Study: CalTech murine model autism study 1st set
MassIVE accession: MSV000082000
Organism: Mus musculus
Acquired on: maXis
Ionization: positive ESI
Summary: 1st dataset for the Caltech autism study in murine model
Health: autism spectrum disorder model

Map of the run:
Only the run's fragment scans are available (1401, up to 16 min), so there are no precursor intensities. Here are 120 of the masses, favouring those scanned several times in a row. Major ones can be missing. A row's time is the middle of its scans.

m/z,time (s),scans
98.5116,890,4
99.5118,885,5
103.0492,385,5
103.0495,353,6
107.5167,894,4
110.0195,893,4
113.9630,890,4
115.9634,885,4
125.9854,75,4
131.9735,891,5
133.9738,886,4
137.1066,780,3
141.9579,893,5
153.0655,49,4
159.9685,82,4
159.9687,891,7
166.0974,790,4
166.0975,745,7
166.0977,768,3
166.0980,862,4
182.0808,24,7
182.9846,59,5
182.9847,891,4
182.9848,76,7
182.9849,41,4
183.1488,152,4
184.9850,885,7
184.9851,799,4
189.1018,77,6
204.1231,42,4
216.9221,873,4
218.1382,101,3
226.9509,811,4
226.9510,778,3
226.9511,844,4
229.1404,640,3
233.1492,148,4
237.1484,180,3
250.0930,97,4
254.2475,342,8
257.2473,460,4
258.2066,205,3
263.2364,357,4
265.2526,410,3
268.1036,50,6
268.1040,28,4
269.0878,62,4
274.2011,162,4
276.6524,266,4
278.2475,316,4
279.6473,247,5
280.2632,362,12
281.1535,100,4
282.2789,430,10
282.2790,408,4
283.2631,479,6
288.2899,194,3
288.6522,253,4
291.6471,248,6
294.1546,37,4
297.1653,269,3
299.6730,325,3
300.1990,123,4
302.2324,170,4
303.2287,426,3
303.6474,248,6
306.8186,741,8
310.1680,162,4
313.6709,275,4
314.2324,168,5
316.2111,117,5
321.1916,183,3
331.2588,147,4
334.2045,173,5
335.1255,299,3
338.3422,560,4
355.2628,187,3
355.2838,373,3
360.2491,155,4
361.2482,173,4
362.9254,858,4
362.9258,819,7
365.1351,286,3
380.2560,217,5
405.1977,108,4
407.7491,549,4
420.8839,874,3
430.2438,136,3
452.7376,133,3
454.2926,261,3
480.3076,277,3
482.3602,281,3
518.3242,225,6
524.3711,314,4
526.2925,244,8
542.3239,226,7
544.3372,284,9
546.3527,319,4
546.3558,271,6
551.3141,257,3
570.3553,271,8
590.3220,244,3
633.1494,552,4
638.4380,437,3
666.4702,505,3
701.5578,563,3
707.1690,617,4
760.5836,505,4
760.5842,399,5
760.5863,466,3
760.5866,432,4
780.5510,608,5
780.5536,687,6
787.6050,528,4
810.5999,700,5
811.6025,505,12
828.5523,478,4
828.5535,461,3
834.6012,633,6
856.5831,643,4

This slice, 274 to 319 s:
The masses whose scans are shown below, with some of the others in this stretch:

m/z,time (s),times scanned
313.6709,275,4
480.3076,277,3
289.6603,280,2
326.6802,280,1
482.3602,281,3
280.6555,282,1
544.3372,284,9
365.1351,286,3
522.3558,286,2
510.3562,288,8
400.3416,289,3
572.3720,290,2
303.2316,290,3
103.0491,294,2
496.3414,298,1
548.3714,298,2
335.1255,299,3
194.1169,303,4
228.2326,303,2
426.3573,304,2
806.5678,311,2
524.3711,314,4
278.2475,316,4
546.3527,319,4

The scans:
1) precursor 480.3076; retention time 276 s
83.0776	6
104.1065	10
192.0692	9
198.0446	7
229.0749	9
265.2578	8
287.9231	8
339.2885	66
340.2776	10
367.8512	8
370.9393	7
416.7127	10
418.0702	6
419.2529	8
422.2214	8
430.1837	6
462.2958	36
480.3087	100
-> Composition C23H47NO7P+; not identified further. Class: Glycerophospholipids.
Annotated peaks: 480.3087 precursor; 462.2958 C23H45NO6P+ (H2O lost); 419.2529 C21H40O6P+ (C2H7NO lost); 339.2885 C21H39O3+ (C2H8NO4P lost); 104.1065 C5H14NO+

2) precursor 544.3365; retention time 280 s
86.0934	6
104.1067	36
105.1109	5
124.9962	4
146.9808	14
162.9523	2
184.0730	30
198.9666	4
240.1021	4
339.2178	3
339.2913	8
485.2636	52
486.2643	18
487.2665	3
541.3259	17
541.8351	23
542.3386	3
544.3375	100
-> C26H52NNaO7P+; most likely C26H52NO7P as [M+Na]+. No structure assigned. Class: Glycerophospholipids.
Annotated peaks: 544.3375 precursor; 485.2636 C23H43NaO7P+ (C3H9N lost); 339.2913 C24H37N+•; 146.9808 C2H5NaO4P+; 104.1067 C5H14NO+

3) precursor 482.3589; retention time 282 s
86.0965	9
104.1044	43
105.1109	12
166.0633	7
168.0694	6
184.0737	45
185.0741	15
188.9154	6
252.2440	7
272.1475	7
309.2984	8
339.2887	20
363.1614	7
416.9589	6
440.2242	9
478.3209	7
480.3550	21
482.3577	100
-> Best ion formula, uncertain: C24H53NO6P+. This spectrum alone may not be enough to confirm it.

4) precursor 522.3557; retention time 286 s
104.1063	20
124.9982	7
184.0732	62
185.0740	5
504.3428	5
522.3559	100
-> Appears at about the same time as scan 2, and the two masses fit one molecule, C26H52NO7P, as [M+Na]+ there and [M+H]+ here. [M+H]+ of LPC 18:1, C26H52NO7P (rule-based lipid annotation). Double-bond position and branching are not determined.
Annotated peaks: 522.3559 precursor; 504.3428 C26H51NO6P+ (H2O lost); 184.0732 C5H15NO4P+; 124.9982 C2H6O4P+; 104.1063 C5H14NO+

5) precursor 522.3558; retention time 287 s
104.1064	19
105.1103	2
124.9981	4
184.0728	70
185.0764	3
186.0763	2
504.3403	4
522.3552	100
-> Comes out with scan 2, and the two masses fit one molecule, C26H52NO7P, as [M+Na]+ there and [M+H]+ here. [M+H]+ of LPC 18:1, C26H52NO7P (rule-based lipid annotation). The chain is known only by its carbons and double bonds.
Annotated peaks: 522.3552 precursor; 504.3403 C26H51NO6P+ (H2O lost); 184.0728 C5H15NO4P+; 124.9981 C2H6O4P+; 104.1064 C5H14NO+

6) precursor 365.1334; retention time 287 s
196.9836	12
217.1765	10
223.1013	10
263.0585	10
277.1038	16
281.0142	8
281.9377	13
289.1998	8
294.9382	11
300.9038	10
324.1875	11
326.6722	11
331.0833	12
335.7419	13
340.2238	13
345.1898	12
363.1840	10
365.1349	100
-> Best ion formula, uncertain: C20H22NaO5+. Another ion of the same compound would help confirm this.

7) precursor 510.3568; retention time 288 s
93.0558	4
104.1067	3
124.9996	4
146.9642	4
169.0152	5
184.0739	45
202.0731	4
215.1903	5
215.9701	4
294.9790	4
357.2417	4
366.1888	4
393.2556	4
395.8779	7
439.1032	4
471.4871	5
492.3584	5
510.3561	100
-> Lipid: LPC 17:0 (C25H52NO7P, [M+H]+).
Annotated peaks: 510.3561 precursor; 393.2556 C23H38O3P+; 124.9996 C2H6O4P+; 104.1067 C5H14NO+

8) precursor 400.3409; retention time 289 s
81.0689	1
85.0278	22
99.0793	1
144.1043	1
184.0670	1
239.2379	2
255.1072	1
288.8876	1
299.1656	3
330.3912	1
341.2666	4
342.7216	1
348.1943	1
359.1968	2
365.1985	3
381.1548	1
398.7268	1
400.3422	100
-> Composition C23H46NO4+; not identified further. Class: Fatty Acyls.
Annotated peaks: 400.3422 precursor; 341.2666 C20H37O4+ (C3H9N lost); 99.0793 C6H11O+; 85.0278 C4H5O2+

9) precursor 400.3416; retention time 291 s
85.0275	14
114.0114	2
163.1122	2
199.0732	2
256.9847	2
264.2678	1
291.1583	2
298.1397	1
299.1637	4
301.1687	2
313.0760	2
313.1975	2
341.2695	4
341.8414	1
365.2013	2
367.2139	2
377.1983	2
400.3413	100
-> Composition C23H46NO4+; not identified further. Class: Fatty Acyls.
Annotated peaks: 400.3413 precursor; 341.2695 C20H37O4+ (C3H9N lost); 264.2678 C18H34N+ (C5H12O4 lost); 163.1122 C11H15O+; 85.0275 C4H5O2+

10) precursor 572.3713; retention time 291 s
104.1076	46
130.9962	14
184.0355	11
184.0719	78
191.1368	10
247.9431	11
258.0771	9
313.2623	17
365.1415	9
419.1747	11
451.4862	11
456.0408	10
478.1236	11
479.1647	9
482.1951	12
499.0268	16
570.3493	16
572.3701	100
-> lysophosphatidylcholine; LPC 22:4; C30H54NO7P; [M+H]+. Double-bond position and branching are not determined.
Annotated peaks: 572.3701 precursor; 184.0719 C5H15NO4P+; 184.0355 C4H11NO5P+; 104.1076 C5H14NO+

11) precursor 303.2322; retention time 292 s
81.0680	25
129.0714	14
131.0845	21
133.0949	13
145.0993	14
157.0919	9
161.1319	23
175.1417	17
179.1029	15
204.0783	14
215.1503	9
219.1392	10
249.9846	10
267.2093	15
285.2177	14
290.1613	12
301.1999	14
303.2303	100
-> Composition C20H31O2+; not identified further.

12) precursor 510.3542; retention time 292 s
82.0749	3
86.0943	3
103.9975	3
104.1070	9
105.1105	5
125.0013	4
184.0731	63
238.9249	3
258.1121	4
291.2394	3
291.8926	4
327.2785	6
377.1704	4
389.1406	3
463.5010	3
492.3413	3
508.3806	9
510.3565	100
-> [M+H]+ of LPC 17:0, C25H52NO7P (rule-based lipid annotation). The spectrum gives chain length, not branching or attachment site.
Annotated peaks: 510.3565 precursor; 492.3413 C25H51NO6P+ (H2O lost); 184.0731 C5H15NO4P+; 104.1070 C5H14NO+; 103.9975 C2H2NO4+

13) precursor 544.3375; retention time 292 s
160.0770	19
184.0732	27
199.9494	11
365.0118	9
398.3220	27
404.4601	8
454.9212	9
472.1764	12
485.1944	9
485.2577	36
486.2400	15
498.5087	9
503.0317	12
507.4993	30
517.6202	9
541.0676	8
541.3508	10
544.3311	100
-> Comes out with scan 4, and the two masses fit one molecule, C26H52NO7P, as [M+H]+ there and [M+Na]+ here. The ion is then C26H52NNaO7P+.

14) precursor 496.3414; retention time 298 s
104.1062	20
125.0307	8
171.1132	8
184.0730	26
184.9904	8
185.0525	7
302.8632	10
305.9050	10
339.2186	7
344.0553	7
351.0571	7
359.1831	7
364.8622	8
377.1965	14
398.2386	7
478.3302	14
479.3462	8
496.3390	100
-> lysophosphatidylcholine; LPC 16:0; C24H50NO7P; [M+H]+.
Annotated peaks: 496.3390 precursor; 478.3302 C24H49NO6P+ (H2O lost); 184.0730 C5H15NO4P+; 104.1062 C5H14NO+

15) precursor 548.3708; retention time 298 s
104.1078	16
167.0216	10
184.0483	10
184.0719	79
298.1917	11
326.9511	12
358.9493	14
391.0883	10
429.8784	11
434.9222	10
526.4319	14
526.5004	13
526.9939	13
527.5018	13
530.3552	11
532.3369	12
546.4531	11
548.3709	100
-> Fragments are those of a lysophosphatidylcholine. Mass fits LPC 20:2, C28H54NO7P, as [M+H]+. The chain is known only by its carbons and double bonds.
Annotated peaks: 548.3709 precursor; 532.3369 C27H51NO7P+ (CH4 lost); 530.3552 C28H53NO6P+ (H2O lost); 184.0719 C5H15NO4P+; 167.0216 C7H5NO4+•

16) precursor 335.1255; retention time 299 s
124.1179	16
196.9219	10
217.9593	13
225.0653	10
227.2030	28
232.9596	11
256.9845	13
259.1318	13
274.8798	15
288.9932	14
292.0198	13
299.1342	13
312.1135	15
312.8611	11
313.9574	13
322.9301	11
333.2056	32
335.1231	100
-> Composition C19H20NaO4+; not identified further. Another ion of the same compound would help confirm this. Some main peaks are unassigned, so the spectrum may be mixed.

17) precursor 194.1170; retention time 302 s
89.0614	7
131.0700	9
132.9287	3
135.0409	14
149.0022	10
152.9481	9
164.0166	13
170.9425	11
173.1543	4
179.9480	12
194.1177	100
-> Best ion formula, uncertain: C11H16NO2+.

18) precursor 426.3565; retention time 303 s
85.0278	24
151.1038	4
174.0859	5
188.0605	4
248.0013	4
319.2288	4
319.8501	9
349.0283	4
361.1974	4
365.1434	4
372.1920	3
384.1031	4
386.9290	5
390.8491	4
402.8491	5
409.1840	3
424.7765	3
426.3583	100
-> Best ion formula, uncertain: C25H48NO4+.

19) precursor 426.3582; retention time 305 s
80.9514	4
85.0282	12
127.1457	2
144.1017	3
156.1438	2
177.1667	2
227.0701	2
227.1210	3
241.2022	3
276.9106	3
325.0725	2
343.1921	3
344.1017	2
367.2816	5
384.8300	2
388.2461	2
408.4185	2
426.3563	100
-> acylcarnitine; CAR 18:1; C25H47NO4; [M+H]+.
Annotated peaks: 426.3563 precursor; 367.2816 C22H39O4+ (C3H9N lost); 144.1017 C7H14NO2+; 85.0282 C4H5O2+

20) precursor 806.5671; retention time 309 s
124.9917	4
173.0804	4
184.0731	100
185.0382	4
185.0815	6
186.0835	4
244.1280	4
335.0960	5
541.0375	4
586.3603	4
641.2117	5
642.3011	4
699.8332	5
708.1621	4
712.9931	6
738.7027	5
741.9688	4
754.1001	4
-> PC 38:6, C46H80NO8P, [M+H]+; phosphatidylcholine by its class-specific fragments.
Annotated peaks: 184.0731 C5H15NO4P+

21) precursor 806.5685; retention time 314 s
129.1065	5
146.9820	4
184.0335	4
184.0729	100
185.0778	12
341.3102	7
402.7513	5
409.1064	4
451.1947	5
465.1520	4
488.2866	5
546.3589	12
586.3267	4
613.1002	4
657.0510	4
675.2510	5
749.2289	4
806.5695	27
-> Likely the lipid PC 38:6 (C46H80NO8P, [M+H]+).
Annotated peaks: 806.5695 precursor; 184.0729 C5H15NO4P+

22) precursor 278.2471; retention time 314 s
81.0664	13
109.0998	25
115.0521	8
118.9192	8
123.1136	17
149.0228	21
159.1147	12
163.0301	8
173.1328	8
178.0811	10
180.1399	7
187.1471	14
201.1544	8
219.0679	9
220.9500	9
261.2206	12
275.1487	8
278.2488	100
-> Best ion formula, uncertain: C18H32NO+.

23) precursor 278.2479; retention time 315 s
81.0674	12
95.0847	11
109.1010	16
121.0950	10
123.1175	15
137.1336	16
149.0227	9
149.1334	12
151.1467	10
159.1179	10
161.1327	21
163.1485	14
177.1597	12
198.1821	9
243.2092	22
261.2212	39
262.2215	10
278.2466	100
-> A weak lead: FA 18:3 amide, C18H31NO, [M+H]+.

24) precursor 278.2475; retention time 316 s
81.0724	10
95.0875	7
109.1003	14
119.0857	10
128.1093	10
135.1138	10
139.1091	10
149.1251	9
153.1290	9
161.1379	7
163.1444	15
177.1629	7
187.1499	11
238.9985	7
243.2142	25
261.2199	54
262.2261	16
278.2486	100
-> Composition C18H32NO+; not identified further.

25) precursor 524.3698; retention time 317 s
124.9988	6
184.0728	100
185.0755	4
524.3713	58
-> Composition C26H55NO7P+; not identified further. Class: Glycerophospholipids.
Annotated peaks: 524.3713 precursor; 184.0728 C5H15NO4P+; 124.9988 C2H6O4P+

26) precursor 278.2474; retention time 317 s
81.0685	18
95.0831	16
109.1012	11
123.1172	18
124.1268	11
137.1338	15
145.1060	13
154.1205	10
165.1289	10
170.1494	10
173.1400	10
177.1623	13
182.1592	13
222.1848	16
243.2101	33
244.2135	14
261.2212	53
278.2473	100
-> A weak lead: FA 18:3 amide, C18H31NO, [M+H]+.

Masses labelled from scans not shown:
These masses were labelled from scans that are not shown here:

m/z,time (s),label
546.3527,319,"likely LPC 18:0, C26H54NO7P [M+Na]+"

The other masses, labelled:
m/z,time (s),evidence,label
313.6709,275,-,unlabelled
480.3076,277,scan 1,C23H47NO7P+
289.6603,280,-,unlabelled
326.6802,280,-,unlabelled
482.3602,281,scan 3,tentatively C24H53NO6P+
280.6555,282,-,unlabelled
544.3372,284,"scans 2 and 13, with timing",probably [M+Na]+ of the molecule that gives 522.3558 (LPC 18:1)
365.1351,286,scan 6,tentatively C20H22NaO5+
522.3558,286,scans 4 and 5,"LPC 18:1, C26H52NO7P [M+H]+"
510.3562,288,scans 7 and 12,"LPC 17:0, C25H52NO7P [M+H]+"
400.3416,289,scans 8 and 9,C23H46NO4+
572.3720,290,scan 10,"LPC 22:4, C30H54NO7P [M+H]+"
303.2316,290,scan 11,probably C20H31O2+
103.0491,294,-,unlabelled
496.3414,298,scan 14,"LPC 16:0, C24H50NO7P [M+H]+"
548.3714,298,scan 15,"LPC 20:2, C28H54NO7P [M+H]+"
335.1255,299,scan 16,probably C19H20NaO4+ (the spectrum may be mixed)
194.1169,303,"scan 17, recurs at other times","tentatively C11H16NO2+ (perhaps background, or a peak's tail)"
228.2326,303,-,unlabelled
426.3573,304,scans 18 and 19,"CAR 18:1, C25H47NO4 [M+H]+"
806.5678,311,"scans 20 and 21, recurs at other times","PC 38:6, C46H80NO8P [M+H]+ (perhaps background, or a peak's tail)"
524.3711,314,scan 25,C26H55NO7P+
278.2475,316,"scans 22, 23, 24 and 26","tentatively FA 18:3 amide, C18H31NO [M+H]+"

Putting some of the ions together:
- At 286 s, 2 masses probably come from one molecule, LPC 18:1 (C26H52NO7P): 522.3558 [M+H]+ and 544.3372 [M+Na]+.